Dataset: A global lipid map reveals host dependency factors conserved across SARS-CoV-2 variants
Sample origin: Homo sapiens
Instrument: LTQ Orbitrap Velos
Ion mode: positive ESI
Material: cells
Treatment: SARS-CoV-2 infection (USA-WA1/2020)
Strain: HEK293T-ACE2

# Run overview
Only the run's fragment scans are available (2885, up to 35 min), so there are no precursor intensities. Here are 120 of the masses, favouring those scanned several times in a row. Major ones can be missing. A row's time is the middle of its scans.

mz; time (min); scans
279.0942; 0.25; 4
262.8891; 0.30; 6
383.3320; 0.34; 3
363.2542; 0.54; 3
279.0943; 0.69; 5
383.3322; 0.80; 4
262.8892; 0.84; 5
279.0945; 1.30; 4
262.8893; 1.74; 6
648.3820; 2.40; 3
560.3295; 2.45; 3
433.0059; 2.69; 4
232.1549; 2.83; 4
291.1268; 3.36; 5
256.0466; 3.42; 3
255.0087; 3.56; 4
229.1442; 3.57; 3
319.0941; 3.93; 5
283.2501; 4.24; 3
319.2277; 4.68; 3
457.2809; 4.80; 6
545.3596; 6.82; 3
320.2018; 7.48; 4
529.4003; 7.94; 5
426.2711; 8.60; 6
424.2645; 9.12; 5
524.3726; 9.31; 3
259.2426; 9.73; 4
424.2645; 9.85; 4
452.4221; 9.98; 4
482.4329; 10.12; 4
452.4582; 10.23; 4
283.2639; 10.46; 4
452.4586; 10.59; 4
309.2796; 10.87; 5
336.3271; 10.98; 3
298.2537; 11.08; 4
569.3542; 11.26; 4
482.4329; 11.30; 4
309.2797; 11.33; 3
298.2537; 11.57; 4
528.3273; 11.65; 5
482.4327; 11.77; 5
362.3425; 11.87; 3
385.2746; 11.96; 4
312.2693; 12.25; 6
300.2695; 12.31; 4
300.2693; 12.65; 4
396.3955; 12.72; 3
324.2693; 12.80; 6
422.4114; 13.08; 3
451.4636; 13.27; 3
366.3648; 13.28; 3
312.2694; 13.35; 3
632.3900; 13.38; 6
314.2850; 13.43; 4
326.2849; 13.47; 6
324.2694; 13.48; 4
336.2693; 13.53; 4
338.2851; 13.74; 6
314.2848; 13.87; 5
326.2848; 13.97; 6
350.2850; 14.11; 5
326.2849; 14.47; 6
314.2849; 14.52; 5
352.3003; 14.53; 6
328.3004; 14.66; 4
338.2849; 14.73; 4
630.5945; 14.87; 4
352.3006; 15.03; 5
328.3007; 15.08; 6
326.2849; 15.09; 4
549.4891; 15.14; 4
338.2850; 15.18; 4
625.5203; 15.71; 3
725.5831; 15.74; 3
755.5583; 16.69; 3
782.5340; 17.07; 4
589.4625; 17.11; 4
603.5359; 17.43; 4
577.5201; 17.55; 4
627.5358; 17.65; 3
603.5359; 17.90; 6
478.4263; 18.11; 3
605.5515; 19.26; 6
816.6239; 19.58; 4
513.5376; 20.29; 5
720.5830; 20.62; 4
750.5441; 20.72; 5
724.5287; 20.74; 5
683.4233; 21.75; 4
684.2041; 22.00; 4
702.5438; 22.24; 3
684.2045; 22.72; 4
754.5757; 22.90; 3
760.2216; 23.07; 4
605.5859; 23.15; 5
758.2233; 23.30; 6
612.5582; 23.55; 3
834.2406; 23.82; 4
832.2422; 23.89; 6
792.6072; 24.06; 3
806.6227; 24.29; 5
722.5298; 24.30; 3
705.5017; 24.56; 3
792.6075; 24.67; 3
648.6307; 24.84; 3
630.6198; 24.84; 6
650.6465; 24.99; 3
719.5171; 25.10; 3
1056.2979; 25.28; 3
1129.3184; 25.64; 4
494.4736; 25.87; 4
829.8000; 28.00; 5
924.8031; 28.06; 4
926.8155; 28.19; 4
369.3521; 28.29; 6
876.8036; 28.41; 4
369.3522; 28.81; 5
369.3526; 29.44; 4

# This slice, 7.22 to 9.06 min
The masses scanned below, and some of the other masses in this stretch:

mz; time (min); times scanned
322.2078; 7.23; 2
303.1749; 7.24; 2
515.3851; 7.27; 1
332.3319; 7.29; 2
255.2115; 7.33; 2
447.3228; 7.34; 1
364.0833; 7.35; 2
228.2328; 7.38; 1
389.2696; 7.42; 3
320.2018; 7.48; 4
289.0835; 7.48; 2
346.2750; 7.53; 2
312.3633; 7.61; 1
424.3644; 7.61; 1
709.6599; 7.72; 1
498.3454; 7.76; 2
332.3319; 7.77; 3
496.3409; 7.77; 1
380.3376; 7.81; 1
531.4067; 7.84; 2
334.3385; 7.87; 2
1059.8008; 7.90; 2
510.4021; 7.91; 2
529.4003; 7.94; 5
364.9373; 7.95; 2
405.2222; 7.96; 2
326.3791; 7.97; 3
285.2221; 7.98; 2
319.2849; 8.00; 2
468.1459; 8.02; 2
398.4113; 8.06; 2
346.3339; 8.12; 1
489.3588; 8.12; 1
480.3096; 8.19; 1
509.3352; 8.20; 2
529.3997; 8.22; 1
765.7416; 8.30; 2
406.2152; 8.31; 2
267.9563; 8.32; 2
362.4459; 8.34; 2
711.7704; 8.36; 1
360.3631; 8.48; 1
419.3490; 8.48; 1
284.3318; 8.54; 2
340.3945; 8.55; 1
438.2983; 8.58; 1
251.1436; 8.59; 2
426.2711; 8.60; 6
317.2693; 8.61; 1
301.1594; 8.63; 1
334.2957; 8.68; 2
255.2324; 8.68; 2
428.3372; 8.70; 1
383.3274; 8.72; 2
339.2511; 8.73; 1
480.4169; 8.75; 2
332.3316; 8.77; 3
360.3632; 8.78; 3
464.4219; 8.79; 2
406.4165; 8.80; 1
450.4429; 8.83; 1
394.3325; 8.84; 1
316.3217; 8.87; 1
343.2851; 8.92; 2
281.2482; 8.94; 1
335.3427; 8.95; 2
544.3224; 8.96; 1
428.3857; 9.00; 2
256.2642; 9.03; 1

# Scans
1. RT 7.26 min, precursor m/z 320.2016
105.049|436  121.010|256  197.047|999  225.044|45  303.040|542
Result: Ion formula probably C22H26NO+. This scan alone may not settle the call. Much of the strong signal is not assigned to this ion.

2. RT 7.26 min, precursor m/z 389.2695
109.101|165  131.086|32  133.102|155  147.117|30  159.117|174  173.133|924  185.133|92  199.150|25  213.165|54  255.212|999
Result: The ion is C24H37O4+. Likely class: Prenol lipids.
Peak assignments: 255.212 C19H27+; 213.165 C16H21+; 185.133 C14H17+; 173.133 C13H17+; 159.117 C12H15+; 133.102 C10H13+; 109.101 C8H13+

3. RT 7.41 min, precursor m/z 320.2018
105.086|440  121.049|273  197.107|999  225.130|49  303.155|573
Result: The ion is C22H26NO+. This scan alone may not settle the call. Much of the strong signal is not assigned to this ion.

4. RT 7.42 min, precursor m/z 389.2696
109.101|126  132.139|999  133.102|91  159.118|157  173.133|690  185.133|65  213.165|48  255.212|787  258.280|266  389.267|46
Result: C24H37O4+; most likely C24H36O4 as [M+H]+. No structure assigned.
Peak assignments: 389.267 C24H37O4+ precursor; 255.212 C19H27+; 213.165 C16H21+; 185.133 C14H17+; 173.133 C13H17+; 159.118 C12H15+; 133.102 C10H13+; 109.101 C8H13+
Possible structures for C24H36O4 [M+H]+ (probability): CC(C)c1ccc2c(c1)CCC1C(C)(C(=O)OCCOCCO)CCCC21C: 48%; CC(C)c1ccc2c(c1)CCC1CC(C)(C(=O)OCCOCCO)CCC21C: 10%; none of these: 42%

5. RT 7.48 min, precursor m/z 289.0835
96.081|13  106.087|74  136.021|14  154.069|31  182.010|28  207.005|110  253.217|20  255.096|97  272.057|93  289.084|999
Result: Ion formula probably C15H17N2S2+.
Peak assignments: 289.084 C15H17N2S2+ precursor; 272.057 C15H14NS2+ loss of NH3; 255.096 C15H15N2S+ loss of H2S; 207.005 C9H7N2S2+ loss of C6H10; 182.010 C8H8NS2+; 154.069 C8H12NS+; 136.021 C7H6NS+; 96.081 C6H10N+

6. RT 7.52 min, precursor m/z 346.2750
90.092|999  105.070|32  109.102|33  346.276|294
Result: The ion is C22H36NO2+.
Peak assignments: 346.276 C22H36NO2+ precursor; 90.092 C4H12NO+

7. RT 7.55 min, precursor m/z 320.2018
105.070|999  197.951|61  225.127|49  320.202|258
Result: C22H26NO+; most likely C22H22O as [M+NH4]+. No structure assigned.
Peak assignments: 320.202 C22H26NO+ precursor; 225.127 C16H17O+ loss of C6H9N; 105.070 C8H9+
Possible structures for C22H22O [M+NH4]+ (probability): 3,4-bis(1-phenylethyl)phenol, CC(c1ccccc1)c1ccc(O)cc1C(C)c1ccccc1: 16%; 3,5-bis(1-phenylethyl)phenol, CC(c1ccccc1)c1cc(O)cc(C(C)c2ccccc2)c1: 6%; none of these: 78%

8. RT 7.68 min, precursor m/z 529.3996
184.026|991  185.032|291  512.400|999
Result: Ion formula probably C32H53N2O4+. This scan alone may not settle the call.

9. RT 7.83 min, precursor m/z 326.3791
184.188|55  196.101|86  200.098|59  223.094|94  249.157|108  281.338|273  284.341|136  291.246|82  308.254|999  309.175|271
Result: Ion formula probably C22H48N+. This scan alone may not settle the call. Much of the strong signal is not assigned to this ion.

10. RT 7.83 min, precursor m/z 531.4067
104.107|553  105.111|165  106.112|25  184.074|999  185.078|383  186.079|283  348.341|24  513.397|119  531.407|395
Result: Mass differences fit H2O to 513.397. By mass alone: 104.107 C5H14NO+. Possible markers: 104.107 (choline). Formula: undetermined. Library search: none.

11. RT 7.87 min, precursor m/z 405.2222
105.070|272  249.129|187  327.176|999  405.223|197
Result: Ion formula probably C30H29O+.
Peak assignments: 405.223 C30H29O+ precursor; 327.176 C24H23O+ loss of C6H6; 249.129 C18H17O+; 105.070 C8H9+

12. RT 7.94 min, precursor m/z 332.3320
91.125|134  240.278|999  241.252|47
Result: Ion formula probably C23H42N+. Much of the strong signal is not assigned to this ion.

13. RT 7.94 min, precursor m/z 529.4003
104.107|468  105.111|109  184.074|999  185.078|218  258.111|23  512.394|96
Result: By mass alone: 104.107 C5H14NO+. Possible markers: 104.107 (choline). Ranked ion formulas (unconfirmed): C32H53N2O4+, score 0.13. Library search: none.

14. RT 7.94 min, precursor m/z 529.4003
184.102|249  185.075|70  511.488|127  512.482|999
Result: Ion formula probably C32H53N2O4+. This scan alone may not settle the call. Much of the strong signal is not assigned to this ion.

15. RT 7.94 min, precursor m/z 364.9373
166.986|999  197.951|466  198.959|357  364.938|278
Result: Likely inorganic or metal-containing ion.

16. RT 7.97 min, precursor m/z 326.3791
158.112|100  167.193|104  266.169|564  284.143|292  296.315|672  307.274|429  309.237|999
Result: Ion formula probably C22H48N+. Much of the strong signal is not assigned to this ion.

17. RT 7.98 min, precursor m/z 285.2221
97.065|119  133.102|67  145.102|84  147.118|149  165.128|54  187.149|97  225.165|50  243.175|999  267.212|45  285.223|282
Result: The ion is C20H29O+.
Peak assignments: 285.223 C20H29O+ precursor; 267.212 C20H27+ loss of H2O; 243.175 C17H23O+ loss of C3H6; 225.165 C17H21+ loss of C3H8O; 187.149 C14H19+ loss of C6H10O; 165.128 C11H17O+; 147.118 C11H15+; 145.102 C11H13+; 133.102 C10H13+; 97.065 C6H9O+

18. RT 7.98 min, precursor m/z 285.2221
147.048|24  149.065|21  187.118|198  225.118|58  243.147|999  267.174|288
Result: The ion is C20H29O+. This scan alone may not settle the call. Much of the strong signal is not assigned to this ion.

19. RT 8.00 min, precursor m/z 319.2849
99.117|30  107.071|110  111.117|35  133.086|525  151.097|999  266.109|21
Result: C18H39O4+; most likely C18H38O4 as [M+H]+. No structure assigned.
Peak assignments: 151.097 C6H15O4+; 107.071 C4H11O3+

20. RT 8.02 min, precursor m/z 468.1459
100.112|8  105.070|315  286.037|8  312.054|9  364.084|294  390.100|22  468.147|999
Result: Ion formula probably C29H26NOS2+.
Peak assignments: 468.147 C29H26NOS2+ precursor; 390.100 C23H20NOS2+ loss of C6H6; 364.084 C21H18NOS2+; 105.070 C8H9+

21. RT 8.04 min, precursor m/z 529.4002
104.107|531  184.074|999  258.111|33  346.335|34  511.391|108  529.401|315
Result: Mass differences fit H2O to 511.391. Ranked ion formulas (unconfirmed): C32H53N2O4+, score 0.84. If right, neutral C32H52N2O4, [M+H]+. If C32H53N2O4+: peaks explained: 511.391 C32H51N2O3+, 104.107 C5H14NO+. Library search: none.

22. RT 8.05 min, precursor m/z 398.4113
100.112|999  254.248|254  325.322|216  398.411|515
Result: The ion is C24H52N3O+.
Peak assignments: 398.411 C24H52N3O+ precursor; 325.322 C20H41N2O+ loss of C4H11N; 254.248 C16H32NO+; 100.112 C6H14N+
Possible structures for C24H51N3O [M+H]+ (probability): N,N-bis[2-(diethylamino)ethyl]dodecanamide, CCCCCCCCCCCC(=O)N(CCN(CC)CC)CCN(CC)CC: 19%; none of these: 81%

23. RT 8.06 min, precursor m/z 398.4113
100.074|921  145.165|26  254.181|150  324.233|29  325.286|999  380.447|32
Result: The ion is C24H52N3O+. This scan alone may not settle the call. Much of the strong signal is not assigned to this ion.

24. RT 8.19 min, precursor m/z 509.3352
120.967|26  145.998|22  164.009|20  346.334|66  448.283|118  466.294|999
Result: Ranked ion formulas (unconfirmed): C24H50N2O7P+, score 0.11. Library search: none.

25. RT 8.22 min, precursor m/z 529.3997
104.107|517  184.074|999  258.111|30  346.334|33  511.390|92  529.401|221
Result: Ranked ion formulas (unconfirmed): C32H53N2O4+, score 0.57; C25H58N2O7P+, score 0.41. If C32H53N2O4+: assigned ions: 511.390 C32H51N2O3+, 104.107 C5H14NO+. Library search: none.

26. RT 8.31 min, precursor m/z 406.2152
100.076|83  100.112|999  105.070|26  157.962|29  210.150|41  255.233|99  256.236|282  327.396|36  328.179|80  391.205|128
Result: By mass alone: 100.112 C6H14N+, 100.076 C5H10NO+. Ranked ion formulas (unconfirmed): C22H33NO4P+, score 0.16. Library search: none.

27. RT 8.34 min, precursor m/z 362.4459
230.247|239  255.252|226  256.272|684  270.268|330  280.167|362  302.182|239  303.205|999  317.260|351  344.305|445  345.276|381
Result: Formula: undetermined. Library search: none.

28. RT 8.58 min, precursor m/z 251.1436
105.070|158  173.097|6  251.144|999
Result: The ion is C18H19O+.
Peak assignments: 251.144 C18H19O+ precursor; 105.070 C8H9+

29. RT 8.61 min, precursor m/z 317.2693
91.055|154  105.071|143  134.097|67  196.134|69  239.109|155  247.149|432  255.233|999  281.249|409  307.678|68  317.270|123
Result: C18H37O4+; most likely C18H36O4 as [M+H]+. No structure assigned.
Peak assignments: 317.270 C18H37O4+ precursor; 281.249 C18H33O2+ loss of 2 H2O; 255.233 C16H31O2+ loss of C2H6O2; 105.071 C8H9+; 91.055 C7H7+
Possible structures for C18H36O4 [M+H]+ (probability): 2-(2-hydroxyethoxy)ethyl tetradecanoate, CCCCCCCCCCCCCC(=O)OCCOCCO: 27%; none of these: 73%

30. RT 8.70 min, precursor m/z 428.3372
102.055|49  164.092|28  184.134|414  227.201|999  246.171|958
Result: Formula only (level 4): ion C24H46NO5+; adduct uncertain.
Peak assignments: 246.171 C12H24NO4+; 227.201 C14H27O2+; 184.134 C10H18NO2+; 102.055 C4H8NO2+

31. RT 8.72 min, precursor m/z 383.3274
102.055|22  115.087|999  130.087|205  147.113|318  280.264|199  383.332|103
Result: C22H43N2O3+; most likely C22H42N2O3 as [M+H]+. No structure assigned.
Peak assignments: 383.332 C22H43N2O3+ precursor; 280.264 C18H34NO+; 147.113 C6H15N2O2+; 130.087 C6H12NO2+; 115.087 C5H11N2O+

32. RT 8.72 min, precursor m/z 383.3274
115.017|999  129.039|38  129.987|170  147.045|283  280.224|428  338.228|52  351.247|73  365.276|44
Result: The ion is C22H43N2O3+. This scan alone may not settle the call.

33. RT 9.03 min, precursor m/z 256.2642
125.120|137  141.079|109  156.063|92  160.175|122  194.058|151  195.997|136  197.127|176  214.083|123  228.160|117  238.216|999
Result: Ion formula probably C16H34NO+. This scan alone may not settle the call. Much of the strong signal is not assigned to this ion.

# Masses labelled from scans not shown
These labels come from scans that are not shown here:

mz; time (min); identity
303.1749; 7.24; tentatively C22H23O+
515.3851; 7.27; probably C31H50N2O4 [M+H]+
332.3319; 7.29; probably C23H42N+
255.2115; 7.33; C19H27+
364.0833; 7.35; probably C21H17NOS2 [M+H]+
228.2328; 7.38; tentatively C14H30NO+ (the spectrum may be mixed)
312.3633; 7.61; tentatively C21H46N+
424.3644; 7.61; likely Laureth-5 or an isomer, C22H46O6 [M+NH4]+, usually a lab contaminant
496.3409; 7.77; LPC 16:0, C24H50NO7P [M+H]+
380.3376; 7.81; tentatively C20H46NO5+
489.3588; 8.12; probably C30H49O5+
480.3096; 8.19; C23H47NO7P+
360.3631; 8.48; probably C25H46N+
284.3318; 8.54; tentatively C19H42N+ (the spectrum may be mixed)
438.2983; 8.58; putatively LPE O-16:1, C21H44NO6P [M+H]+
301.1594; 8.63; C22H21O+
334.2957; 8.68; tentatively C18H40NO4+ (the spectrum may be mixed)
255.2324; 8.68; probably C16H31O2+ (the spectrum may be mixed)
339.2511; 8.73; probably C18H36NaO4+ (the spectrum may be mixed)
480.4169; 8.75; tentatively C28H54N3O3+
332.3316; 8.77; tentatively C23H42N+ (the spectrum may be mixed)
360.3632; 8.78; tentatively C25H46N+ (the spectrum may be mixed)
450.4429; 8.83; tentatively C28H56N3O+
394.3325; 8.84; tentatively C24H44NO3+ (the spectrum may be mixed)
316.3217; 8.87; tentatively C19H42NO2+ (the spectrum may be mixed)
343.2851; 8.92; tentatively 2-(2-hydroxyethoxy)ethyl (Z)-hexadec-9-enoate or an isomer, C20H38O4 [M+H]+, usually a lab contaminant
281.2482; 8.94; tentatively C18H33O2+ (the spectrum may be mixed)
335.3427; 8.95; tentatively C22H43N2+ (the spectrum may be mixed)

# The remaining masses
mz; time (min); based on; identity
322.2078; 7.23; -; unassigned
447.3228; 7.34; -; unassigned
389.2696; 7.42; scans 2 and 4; probably C24H36O4 [M+H]+
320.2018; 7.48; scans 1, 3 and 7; probably C22H22O [M+NH4]+
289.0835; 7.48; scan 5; tentatively C15H17N2S2+
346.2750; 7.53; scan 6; C22H36NO2+
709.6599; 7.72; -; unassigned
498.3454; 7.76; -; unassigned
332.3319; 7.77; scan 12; tentatively C23H42N+ (the spectrum may be mixed)
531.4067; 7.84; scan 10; unassigned
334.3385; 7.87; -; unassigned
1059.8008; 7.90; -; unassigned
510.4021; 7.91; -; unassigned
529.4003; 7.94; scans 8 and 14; tentatively C32H53N2O4+
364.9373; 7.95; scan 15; probably an inorganic or metal-containing ion
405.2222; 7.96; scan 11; tentatively C30H29O+
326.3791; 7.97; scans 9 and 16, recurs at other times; tentatively C22H48N+ (the spectrum may be mixed) (perhaps background, or a peak's tail)
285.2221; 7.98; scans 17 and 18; C20H29O+
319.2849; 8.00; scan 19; probably C18H38O4 [M+H]+
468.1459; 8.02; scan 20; tentatively C29H26NOS2+
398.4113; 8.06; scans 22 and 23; C24H52N3O+
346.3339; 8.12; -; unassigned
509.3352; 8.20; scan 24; unassigned
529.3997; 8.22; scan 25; unassigned
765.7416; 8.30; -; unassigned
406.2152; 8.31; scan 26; unassigned
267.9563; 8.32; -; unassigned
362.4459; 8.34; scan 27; unassigned
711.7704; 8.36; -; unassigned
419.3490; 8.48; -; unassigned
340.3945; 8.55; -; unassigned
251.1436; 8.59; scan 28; C18H19O+
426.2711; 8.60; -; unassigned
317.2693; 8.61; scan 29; probably C18H36O4 [M+H]+
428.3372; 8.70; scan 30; C24H46NO5+
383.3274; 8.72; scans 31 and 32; probably C22H42N2O3 [M+H]+
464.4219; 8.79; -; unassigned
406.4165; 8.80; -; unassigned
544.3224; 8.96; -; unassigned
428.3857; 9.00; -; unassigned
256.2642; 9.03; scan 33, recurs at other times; tentatively C16H34NO+ (the spectrum may be mixed) (perhaps background, or a peak's tail)